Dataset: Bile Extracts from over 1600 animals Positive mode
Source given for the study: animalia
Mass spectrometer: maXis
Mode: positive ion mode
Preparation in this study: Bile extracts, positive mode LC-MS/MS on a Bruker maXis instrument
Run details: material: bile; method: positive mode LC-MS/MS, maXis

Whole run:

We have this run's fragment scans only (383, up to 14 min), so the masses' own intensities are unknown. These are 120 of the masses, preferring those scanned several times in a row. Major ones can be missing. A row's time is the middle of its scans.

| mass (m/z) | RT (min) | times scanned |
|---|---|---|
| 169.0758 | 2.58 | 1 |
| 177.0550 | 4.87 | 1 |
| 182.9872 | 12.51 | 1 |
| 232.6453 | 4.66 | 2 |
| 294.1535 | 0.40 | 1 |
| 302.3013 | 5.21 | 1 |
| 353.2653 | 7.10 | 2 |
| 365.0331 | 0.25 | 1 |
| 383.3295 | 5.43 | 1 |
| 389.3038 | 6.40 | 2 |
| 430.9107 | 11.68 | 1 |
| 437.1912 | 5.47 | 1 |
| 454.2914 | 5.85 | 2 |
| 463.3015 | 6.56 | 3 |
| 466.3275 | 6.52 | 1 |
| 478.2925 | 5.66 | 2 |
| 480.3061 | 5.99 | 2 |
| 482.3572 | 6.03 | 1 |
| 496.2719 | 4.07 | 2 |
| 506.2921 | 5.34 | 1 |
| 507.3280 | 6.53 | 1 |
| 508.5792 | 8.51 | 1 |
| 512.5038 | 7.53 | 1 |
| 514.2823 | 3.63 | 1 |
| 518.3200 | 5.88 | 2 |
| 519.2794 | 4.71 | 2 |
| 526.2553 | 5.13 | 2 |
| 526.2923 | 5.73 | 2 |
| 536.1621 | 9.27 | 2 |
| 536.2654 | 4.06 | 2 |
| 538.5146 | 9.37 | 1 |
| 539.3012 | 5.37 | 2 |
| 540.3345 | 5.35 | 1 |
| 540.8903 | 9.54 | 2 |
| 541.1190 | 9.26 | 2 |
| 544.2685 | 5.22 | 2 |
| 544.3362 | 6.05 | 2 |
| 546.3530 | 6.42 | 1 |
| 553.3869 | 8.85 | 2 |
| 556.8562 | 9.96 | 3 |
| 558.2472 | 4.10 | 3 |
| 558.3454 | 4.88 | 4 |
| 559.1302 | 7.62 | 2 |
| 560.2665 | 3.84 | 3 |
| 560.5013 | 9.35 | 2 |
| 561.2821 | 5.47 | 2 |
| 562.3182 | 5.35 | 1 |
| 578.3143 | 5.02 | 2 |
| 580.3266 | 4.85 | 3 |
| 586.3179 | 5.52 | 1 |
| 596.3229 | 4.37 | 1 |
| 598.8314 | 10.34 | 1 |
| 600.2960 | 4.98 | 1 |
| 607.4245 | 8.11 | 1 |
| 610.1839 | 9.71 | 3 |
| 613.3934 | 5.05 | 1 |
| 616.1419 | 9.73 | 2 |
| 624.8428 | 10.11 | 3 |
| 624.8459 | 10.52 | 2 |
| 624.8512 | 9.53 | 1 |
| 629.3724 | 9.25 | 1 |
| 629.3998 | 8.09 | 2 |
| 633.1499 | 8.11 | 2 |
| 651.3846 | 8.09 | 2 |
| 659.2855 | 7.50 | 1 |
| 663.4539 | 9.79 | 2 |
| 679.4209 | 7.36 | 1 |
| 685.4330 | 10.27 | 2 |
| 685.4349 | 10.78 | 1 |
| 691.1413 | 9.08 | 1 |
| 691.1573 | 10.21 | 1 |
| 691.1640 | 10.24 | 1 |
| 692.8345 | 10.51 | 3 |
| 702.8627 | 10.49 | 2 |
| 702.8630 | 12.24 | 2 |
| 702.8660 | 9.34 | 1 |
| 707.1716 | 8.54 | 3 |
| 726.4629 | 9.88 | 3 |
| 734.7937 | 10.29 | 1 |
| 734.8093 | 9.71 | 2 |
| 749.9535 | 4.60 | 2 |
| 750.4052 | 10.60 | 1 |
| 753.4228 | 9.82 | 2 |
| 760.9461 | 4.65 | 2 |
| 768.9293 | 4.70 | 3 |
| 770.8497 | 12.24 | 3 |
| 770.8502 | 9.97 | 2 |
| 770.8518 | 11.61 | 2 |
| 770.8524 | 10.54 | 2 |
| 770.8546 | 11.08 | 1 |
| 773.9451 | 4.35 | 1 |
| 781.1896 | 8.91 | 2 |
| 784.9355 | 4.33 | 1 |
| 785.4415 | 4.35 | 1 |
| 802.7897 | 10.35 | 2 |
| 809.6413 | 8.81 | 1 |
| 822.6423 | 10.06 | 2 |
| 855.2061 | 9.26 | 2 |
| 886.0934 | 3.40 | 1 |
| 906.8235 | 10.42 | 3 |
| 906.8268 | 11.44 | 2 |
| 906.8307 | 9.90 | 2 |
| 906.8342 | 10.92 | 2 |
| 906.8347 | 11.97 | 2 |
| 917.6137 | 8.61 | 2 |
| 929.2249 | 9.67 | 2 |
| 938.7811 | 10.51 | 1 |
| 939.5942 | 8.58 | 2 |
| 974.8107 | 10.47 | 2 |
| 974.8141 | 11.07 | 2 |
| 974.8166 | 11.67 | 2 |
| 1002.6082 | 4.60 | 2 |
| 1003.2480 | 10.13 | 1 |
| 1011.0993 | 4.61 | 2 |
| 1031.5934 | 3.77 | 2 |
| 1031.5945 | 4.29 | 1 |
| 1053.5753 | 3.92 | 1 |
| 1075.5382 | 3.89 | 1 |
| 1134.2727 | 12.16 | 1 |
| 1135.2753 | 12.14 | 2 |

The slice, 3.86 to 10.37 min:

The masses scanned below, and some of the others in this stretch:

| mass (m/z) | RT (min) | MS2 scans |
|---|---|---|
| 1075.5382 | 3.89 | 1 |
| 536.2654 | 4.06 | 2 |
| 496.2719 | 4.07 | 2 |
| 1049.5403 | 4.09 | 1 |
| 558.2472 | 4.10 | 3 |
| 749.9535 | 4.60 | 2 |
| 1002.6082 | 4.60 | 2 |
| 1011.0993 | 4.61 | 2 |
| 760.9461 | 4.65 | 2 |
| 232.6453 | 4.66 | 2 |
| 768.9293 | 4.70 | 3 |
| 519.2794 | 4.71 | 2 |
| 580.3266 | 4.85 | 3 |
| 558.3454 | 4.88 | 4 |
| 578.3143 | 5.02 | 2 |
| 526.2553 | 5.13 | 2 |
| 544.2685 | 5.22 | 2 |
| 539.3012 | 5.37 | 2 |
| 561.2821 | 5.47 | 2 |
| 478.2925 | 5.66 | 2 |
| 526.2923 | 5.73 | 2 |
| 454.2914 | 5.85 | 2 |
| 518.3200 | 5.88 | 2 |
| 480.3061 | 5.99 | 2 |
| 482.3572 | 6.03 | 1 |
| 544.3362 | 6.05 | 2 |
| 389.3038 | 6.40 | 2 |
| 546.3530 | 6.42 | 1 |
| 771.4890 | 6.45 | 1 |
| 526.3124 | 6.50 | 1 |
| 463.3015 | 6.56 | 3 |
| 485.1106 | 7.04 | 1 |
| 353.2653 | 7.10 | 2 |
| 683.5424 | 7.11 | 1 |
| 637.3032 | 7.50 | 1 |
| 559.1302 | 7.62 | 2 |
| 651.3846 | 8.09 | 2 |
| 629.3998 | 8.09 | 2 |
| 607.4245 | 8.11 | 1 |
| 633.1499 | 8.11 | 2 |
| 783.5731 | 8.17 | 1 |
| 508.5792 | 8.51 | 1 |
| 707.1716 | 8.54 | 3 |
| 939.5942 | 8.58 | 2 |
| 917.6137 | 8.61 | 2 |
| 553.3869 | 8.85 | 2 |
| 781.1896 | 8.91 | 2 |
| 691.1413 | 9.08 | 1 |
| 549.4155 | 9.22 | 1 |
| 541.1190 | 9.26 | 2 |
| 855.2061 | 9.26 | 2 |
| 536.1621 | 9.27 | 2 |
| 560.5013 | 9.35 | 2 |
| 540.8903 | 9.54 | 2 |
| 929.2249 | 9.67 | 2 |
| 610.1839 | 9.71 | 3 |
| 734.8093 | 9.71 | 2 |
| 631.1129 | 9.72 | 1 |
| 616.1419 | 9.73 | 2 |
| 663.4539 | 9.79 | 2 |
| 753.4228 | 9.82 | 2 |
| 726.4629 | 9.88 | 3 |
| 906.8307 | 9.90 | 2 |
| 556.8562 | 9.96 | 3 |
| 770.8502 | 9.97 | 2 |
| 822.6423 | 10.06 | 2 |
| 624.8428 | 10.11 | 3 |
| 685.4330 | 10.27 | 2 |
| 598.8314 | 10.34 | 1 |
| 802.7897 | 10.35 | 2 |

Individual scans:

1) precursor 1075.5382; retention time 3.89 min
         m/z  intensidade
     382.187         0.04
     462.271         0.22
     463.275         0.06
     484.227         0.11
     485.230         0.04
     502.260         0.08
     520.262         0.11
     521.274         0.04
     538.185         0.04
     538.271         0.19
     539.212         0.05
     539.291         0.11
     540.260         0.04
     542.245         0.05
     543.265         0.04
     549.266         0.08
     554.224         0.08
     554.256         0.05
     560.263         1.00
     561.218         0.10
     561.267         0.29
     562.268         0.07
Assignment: Tentative composition C54H84NaO20+. Another ion of the same compound would help confirm this. Much of the strong signal is not assigned to this ion.

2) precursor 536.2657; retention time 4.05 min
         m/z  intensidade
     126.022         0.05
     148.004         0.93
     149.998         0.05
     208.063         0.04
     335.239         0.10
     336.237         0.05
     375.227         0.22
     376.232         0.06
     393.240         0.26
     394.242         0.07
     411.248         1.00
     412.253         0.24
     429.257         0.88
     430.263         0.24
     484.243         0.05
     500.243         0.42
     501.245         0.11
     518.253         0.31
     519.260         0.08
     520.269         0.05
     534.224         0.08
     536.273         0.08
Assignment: [M+Na]+ of C26H43NO7S; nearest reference CC(CCC(=O)NCCS(=O)(=O)O)C1CCC2C3C(O)CC4CC(=O)CCC4(C)C3CC(O)C12C, or a close isomer.
Fragment ions: 126.022 C2H8NO3S+ | 149.998 C5H5NNaOS+ | 208.063 C7H14NO4S+ | 411.248 C24H36NaO4+ | 518.253 C26H41NNaO6S+

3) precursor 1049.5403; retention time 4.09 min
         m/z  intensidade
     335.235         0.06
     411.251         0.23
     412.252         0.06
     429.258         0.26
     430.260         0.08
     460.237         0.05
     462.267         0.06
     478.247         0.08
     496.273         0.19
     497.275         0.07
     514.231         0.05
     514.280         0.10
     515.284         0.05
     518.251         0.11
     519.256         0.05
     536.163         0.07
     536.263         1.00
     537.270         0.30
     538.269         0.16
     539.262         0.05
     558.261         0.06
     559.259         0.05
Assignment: Elutes with scan 2, and the two masses fit one molecule, C26H43NO7S, as [M+Na]+ there and [2M+Na]+ here. The ion is then C52H86N2NaO14S2+.

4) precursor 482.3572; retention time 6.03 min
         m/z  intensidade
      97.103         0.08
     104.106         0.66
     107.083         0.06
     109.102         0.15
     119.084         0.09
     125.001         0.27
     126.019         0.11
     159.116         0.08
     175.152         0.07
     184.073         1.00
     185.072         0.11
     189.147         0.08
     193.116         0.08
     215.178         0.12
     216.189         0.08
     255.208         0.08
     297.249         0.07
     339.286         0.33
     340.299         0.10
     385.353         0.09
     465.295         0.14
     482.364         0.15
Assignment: Likely formula C24H52NO6P ([M+H]+, ion C24H53NO6P+). Estimated probability 0.88. Class: Glycerophospholipids. A better scan would help confirm this.
Fragment ions: 104.106 C5H14NO+ | 109.102 C8H13+ | 119.084 C9H11+ | 125.001 C2H6O4P+ | 126.019 C5H4NO3+ | 159.116 C12H15+ | 184.073 C5H15NO4P+ | 189.147 C10H21O3+ | 215.178 C16H23+ | 255.208 C19H27+ | 339.286 C21H39O3+ | 482.364 C24H53NO6P+ precursor

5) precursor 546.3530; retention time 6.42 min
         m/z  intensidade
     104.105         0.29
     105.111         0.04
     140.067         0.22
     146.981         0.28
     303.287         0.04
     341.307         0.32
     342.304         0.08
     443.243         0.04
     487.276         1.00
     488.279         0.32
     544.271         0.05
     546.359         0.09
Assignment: A weak lead: LPC 18:0, C26H54NO7P, [M+Na]+. Estimated probability 0.53.
Fragment ions: 104.105 C5H14NO+ | 140.067 C5H11NNaO2+ | 146.981 C2H5NaO4P+ | 303.287 C18H39O3+ | 487.276 C23H45NaO7P+

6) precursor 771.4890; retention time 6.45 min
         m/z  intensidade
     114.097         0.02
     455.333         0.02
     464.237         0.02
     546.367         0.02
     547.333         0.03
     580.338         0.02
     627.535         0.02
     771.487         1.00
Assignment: Probably PS 34:5, C40H68NO10P, as [M+NH4]+. A better scan would help confirm this. Estimated probability 0.71.
Fragment ions: 464.237 C21H39NO8P+ | 580.338 C31H51NO7P+ | 771.487 C40H72N2O10P+ precursor

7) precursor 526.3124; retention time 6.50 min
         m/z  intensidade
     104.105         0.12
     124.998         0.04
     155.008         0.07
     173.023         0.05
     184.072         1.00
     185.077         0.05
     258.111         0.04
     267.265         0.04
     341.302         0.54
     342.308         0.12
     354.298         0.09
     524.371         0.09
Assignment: A weak lead: LPS 18:0, C24H48NO9P, [M+H]+. Estimated probability 0.57.
Fragment ions: 104.105 C5H14NO+ | 184.072 C5H15NO4P+ | 341.302 C21H41O3+ | 354.298 C21H40NO3+

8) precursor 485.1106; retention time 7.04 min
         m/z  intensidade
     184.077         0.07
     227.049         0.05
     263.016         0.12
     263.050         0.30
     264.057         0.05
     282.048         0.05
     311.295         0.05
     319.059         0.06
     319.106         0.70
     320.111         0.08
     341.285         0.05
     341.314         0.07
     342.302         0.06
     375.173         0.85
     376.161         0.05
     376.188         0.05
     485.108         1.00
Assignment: Tentative composition C23H21F3N2NaO3S+. Another ion of the same compound would help confirm this.

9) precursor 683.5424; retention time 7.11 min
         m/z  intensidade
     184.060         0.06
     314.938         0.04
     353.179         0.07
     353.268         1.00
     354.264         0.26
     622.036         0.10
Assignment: The ion is C38H76NaO8+. A better scan would help confirm this. Estimated probability 0.97.

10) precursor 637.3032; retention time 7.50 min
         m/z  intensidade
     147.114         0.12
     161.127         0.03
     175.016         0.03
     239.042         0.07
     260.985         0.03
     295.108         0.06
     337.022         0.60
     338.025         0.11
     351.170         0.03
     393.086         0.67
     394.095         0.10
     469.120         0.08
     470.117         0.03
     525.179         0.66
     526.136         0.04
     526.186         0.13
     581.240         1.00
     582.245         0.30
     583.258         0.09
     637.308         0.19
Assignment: Tentative composition C33H51O8P2+. Estimated probability 0.58.
Fragment ions: 239.042 C4H17O7P2+ | 393.086 C15H23O8P2+ | 469.120 C21H27O8P2+ | 525.179 C25H35O8P2+ | 581.240 C29H43O8P2+ | 583.258 C29H45O8P2+ | 637.308 C33H51O8P2+ precursor
Possible structures for C33H50O8P2 [M+H]+ (probability): CC(C)(C)c1ccc(OP2(=O)OCC3(CO2)COP(=O)(Oc2ccc(C(C)(C)C)cc2C(C)(C)C)OC3)c(C(C)(C)C)c1: 0.47 | something else: 0.53

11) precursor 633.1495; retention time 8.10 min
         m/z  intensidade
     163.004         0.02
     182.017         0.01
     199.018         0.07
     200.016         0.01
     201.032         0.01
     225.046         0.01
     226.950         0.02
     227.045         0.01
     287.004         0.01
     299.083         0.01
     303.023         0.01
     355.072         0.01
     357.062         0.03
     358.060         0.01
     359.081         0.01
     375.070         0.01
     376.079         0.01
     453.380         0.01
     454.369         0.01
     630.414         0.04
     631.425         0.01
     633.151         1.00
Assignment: Reads as siloxane background ion. A better scan would help confirm this. Estimated probability 0.93.

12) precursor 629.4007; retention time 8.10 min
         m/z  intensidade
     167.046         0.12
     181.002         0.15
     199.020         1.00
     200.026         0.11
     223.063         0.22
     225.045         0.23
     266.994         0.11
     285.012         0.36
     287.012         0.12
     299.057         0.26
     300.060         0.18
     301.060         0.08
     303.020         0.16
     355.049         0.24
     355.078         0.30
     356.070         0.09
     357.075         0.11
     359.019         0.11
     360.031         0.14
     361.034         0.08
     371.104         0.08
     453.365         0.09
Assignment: Tentative composition C35H58NaO8+. A better scan would help confirm this.

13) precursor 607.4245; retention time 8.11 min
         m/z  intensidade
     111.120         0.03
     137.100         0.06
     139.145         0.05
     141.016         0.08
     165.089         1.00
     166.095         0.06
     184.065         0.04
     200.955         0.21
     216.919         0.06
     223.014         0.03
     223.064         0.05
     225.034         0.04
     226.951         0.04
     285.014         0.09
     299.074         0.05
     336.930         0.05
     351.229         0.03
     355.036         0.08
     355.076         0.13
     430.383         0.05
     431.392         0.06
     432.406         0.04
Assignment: Tentative composition C35H59O8+. Another ion of the same compound would help confirm this. Estimated probability 0.56.
Fragment ions: 165.089 C10H13O2+ | 299.074 C13H15O8+

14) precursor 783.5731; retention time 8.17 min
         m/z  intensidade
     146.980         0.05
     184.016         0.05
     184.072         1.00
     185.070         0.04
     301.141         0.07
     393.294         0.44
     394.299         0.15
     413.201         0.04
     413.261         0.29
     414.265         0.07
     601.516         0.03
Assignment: A weak lead: PC 36:4, C44H80NO8P, [M+H]+. What was isolated is the M+1 isotope of that ion. Estimated probability 0.56.

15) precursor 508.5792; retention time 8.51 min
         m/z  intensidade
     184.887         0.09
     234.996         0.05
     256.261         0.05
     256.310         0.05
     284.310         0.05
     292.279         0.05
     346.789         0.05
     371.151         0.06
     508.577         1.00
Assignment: Tentative composition C35H74N+. A better scan would help confirm this.

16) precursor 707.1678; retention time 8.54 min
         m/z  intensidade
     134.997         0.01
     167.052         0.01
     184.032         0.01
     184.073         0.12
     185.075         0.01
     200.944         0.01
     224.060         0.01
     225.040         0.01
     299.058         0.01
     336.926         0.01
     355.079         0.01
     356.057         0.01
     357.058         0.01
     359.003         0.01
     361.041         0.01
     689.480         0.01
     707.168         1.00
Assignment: Reads as siloxane background ion. A better scan would help confirm this. Estimated probability 0.93.

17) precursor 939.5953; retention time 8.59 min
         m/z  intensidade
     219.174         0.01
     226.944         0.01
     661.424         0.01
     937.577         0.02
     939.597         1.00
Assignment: Tentative composition C49H89NaO13P+. A better scan would help confirm this. Estimated probability 0.72.
Fragment ions: 219.174 C15H23O+ | 939.597 C49H89NaO13P+ precursor

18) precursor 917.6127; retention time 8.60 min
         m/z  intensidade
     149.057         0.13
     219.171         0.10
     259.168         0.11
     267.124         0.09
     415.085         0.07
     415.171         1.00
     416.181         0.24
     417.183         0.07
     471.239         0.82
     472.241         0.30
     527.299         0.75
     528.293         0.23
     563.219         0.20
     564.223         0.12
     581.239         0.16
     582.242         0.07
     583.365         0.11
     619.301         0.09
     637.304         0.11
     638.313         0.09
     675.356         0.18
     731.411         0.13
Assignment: [M+H]+ of C56H84O10; best candidate, uncertain: CC(C)(C)c1cc(CCC(=O)OCC(CO)(COC(=O)CCc2cc(C(C)(C)C)c(O)c(C(C)(C)C)c2)COC(=O)CCc2cc(C(C)(C)C)c(O)c(C(C)(C)C)c2)cc(C(C)(C)C)c1O. A better scan would help confirm this. Estimated probability 0.67.
Fragment ions: 259.168 C17H23O2+ | 267.124 C14H19O5+ | 471.239 C27H35O7+ | 527.299 C31H43O7+ | 581.239 C32H37O10+ | 583.365 C35H51O7+ | 637.304 C36H45O10+ | 675.356 C40H51O9+ | 731.411 C44H59O9+
Possible structures for C56H84O10 [M+H]+ (probability): CC(C)(C)c1cc(CCC(=O)OCC(CO)(COC(=O)CCc2cc(C(C)(C)C)c(O)c(C(C)(C)C)c2)COC(=O)CCc2cc(C(C)(C)C)c(O)c(C(C)(C)C)c2)cc(C(C)(C)C)c1O: 0.67 | something else: 0.33

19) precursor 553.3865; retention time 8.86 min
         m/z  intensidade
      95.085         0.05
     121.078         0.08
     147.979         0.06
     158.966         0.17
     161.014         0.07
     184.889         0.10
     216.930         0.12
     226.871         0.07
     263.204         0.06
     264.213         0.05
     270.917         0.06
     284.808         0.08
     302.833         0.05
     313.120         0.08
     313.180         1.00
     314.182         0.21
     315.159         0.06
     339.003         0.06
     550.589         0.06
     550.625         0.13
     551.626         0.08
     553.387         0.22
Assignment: Tentatively vitamin e succinate, Cc1c(C)c2c(c(C)c1OC(=O)CCC(=O)O)CCC(C)(CCCC(C)CCCC(C)CCCC(C)C)O2 or a related isomer (C33H54O5, [M+Na]+). Estimated probability 0.56.
Fragment ions: 95.085 C7H11+ | 313.180 C20H25O3+ | 553.387 C33H54NaO5+ precursor
Possible structures for C33H54O5 [M+Na]+ (probability): vitamin e succinate, Cc1c(C)c2c(c(C)c1OC(=O)CCC(=O)O)CCC(C)(CCCC(C)CCCC(C)CCCC(C)C)O2: 0.45 | CC(=O)Oc1c(C)c(C)c2c(c1C)CC(OC(C)=O)C(C)(CCCC(C)CCCC(C)CCCC(C)C)O2: 0.04 | something else: 0.51

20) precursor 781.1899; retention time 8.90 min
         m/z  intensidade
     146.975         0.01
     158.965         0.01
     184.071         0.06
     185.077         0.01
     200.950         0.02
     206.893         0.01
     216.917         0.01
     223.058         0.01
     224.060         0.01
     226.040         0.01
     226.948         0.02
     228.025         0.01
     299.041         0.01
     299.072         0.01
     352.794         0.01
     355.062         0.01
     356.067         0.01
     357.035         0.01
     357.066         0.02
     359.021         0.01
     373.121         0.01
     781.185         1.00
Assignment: Reads as siloxane background ion. A better scan would help confirm this. Estimated probability 0.93.

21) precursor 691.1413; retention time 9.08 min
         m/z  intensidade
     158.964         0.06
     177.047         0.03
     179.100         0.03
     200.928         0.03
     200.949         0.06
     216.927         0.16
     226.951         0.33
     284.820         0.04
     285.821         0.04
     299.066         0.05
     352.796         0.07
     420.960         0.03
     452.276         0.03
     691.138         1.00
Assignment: Reads as inorganic or metal-containing ion. A better scan would help confirm this. Estimated probability 0.78.

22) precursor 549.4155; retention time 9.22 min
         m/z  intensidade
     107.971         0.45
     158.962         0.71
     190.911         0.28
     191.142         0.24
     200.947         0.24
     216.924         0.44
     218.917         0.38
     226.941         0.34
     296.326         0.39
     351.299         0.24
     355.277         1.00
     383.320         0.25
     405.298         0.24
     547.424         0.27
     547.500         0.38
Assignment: Tentative composition C31H58NaO6+. A better scan would help confirm this. Much of the strong signal is not assigned to this ion.

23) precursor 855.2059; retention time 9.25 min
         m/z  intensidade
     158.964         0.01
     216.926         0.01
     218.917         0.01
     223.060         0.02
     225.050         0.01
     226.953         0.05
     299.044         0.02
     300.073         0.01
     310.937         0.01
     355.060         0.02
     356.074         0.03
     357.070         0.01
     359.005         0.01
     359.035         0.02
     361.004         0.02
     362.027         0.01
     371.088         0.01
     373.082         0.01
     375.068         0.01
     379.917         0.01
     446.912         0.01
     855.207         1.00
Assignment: Tentative composition C42H40NaO18+. A better scan would help confirm this. Estimated probability 0.80.
Fragment ions: 223.060 C11H11O5+ | 225.050 C12H10NaO3+ | 855.207 C42H40NaO18+ precursor

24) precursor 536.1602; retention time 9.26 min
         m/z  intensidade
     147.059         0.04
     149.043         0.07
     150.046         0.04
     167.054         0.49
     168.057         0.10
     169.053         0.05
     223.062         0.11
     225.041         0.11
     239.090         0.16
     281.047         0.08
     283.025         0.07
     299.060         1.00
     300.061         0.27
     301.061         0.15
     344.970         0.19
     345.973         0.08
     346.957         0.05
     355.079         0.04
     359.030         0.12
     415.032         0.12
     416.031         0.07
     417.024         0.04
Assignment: Reads as siloxane background ion. Estimated probability 0.95.

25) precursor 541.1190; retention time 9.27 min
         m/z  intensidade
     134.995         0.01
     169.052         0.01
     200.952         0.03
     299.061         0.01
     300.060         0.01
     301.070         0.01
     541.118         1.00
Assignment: Reads as siloxane background ion. A better scan would help confirm this. Estimated probability 0.93.

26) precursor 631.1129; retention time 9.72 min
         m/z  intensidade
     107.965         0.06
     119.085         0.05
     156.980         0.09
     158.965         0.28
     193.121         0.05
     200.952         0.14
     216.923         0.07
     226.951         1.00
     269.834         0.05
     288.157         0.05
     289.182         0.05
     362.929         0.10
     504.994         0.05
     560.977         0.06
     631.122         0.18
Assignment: Reads as inorganic or metal-containing ion. Estimated probability 0.80.

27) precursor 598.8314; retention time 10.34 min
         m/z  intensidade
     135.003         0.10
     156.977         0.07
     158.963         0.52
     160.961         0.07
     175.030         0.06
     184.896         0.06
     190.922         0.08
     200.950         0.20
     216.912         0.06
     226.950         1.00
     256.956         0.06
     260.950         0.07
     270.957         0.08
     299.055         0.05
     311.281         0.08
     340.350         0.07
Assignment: Reads as inorganic or metal-containing ion. Estimated probability 0.80.

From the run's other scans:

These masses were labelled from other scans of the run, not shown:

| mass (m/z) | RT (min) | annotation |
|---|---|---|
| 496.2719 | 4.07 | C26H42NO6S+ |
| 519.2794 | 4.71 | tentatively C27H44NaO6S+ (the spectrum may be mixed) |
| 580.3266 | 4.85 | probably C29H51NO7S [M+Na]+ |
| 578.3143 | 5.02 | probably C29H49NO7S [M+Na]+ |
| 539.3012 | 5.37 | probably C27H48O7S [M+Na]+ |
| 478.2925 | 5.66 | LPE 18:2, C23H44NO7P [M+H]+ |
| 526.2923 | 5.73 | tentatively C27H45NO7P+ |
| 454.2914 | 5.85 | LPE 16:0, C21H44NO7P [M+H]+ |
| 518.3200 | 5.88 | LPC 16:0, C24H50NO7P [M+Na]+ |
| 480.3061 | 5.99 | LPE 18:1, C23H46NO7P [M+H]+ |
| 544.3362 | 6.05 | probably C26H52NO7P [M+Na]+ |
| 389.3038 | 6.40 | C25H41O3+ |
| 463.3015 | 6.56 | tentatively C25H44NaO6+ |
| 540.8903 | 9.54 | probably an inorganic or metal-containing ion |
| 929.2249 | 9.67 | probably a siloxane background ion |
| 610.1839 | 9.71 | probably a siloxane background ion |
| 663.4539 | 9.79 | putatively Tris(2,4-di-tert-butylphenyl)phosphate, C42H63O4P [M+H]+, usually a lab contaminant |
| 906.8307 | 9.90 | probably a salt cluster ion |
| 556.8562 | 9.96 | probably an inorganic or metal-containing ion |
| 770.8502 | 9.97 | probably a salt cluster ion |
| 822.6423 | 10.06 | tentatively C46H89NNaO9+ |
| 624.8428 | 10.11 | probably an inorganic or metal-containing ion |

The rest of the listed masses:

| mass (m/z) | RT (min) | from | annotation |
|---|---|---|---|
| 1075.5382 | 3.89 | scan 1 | tentatively C54H84NaO20+ (the spectrum may be mixed) |
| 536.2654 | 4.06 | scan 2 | tentatively CC(CCC(=O)NCCS(=O)(=O)O)C1CCC2C3C(O)CC4CC(=O)CCC4(C)C3CC(O)C12C or an isomer, C26H43NO7S [M+Na]+ |
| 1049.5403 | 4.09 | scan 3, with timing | probably [2M+Na]+ of the molecule that gives 536.2654 (C26H43NO7S) |
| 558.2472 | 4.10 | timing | probably [M+2Na-H]+ of the molecule that gives 536.2654 (C26H43NO7S) |
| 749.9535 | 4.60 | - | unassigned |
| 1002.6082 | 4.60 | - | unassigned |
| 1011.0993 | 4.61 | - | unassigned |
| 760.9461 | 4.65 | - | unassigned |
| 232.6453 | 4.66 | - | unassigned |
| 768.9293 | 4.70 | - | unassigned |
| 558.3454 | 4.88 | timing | probably [M+H]+ of the molecule that gives 580.3266 (C29H51NO7S) |
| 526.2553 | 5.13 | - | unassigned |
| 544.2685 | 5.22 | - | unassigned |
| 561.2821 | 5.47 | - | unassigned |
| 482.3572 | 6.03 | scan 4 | probably C24H52NO6P [M+H]+ |
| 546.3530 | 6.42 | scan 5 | tentatively LPC 18:0, C26H54NO7P [M+Na]+ |
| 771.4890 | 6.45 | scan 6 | likely PS 34:5, C40H68NO10P [M+NH4]+ |
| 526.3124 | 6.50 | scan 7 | tentatively LPS 18:0, C24H48NO9P [M+H]+ |
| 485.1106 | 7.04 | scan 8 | tentatively C23H21F3N2NaO3S+ |
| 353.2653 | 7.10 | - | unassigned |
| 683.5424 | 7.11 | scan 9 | probably C38H76NaO8+ |
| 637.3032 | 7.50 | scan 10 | tentatively C33H51O8P2+ |
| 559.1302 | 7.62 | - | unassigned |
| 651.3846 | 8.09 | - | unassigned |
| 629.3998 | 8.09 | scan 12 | tentatively C35H58NaO8+ |
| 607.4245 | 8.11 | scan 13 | tentatively C35H59O8+ |
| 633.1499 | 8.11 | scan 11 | probably a siloxane background ion |
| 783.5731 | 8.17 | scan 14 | perhaps an isotope peak of C44H81NO8P+ |
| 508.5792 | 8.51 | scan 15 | tentatively C35H74N+ |
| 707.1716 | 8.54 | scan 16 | probably a siloxane background ion |
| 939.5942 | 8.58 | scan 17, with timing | tentatively C49H89NaO13P+, though it may just be [M+Na]+ of the molecule that gives 917.6137 (C56H84O10), usually a lab contaminant |
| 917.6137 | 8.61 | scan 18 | tentatively CC(C)(C)c1cc(CCC(=O)OCC(CO)(COC(=O)CCc2cc(C(C)(C)C)c(O)c(C(C)(C)C)c2)COC(=O)CCc2cc(C(C)(C)C)c(O)c(C(C)(C)C)c2)cc(C(C)(C)C)c1O, C56H84O10 [M+H]+, usually a lab contaminant |
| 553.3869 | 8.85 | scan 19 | tentatively vitamin e succinate or an isomer, C33H54O5 [M+Na]+ |
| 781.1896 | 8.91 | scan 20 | probably a siloxane background ion |
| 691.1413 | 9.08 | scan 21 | probably an inorganic or metal-containing ion |
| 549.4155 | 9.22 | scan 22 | tentatively C31H58NaO6+ (the spectrum may be mixed) |
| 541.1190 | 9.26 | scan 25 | probably a siloxane background ion |
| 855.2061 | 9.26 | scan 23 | tentatively C42H40NaO18+ |
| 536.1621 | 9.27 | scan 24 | probably a siloxane background ion |
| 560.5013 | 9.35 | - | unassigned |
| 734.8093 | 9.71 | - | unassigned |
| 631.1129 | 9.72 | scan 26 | probably an inorganic or metal-containing ion |
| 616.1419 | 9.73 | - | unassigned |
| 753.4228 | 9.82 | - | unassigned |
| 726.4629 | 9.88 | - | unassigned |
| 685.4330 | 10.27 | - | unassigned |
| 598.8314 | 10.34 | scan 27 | probably an inorganic or metal-containing ion |
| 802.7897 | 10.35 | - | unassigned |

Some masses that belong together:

- At 4.06 min, 3 masses probably come from one molecule, tentatively CC(CCC(=O)NCCS(=O)(=O)O)C1CCC2C3C(O)CC4CC(=O)CCC4(C)C3CC(O)C12C or an isomer (C26H43NO7S): 536.2654 [M+Na]+, 558.2472 [M+2Na-H]+ and 1049.5403 [2M+Na]+.
- At 4.85 min, 2 masses probably come from one molecule, C29H51NO7S: 580.3266 [M+Na]+ and 558.3454 [M+H]+.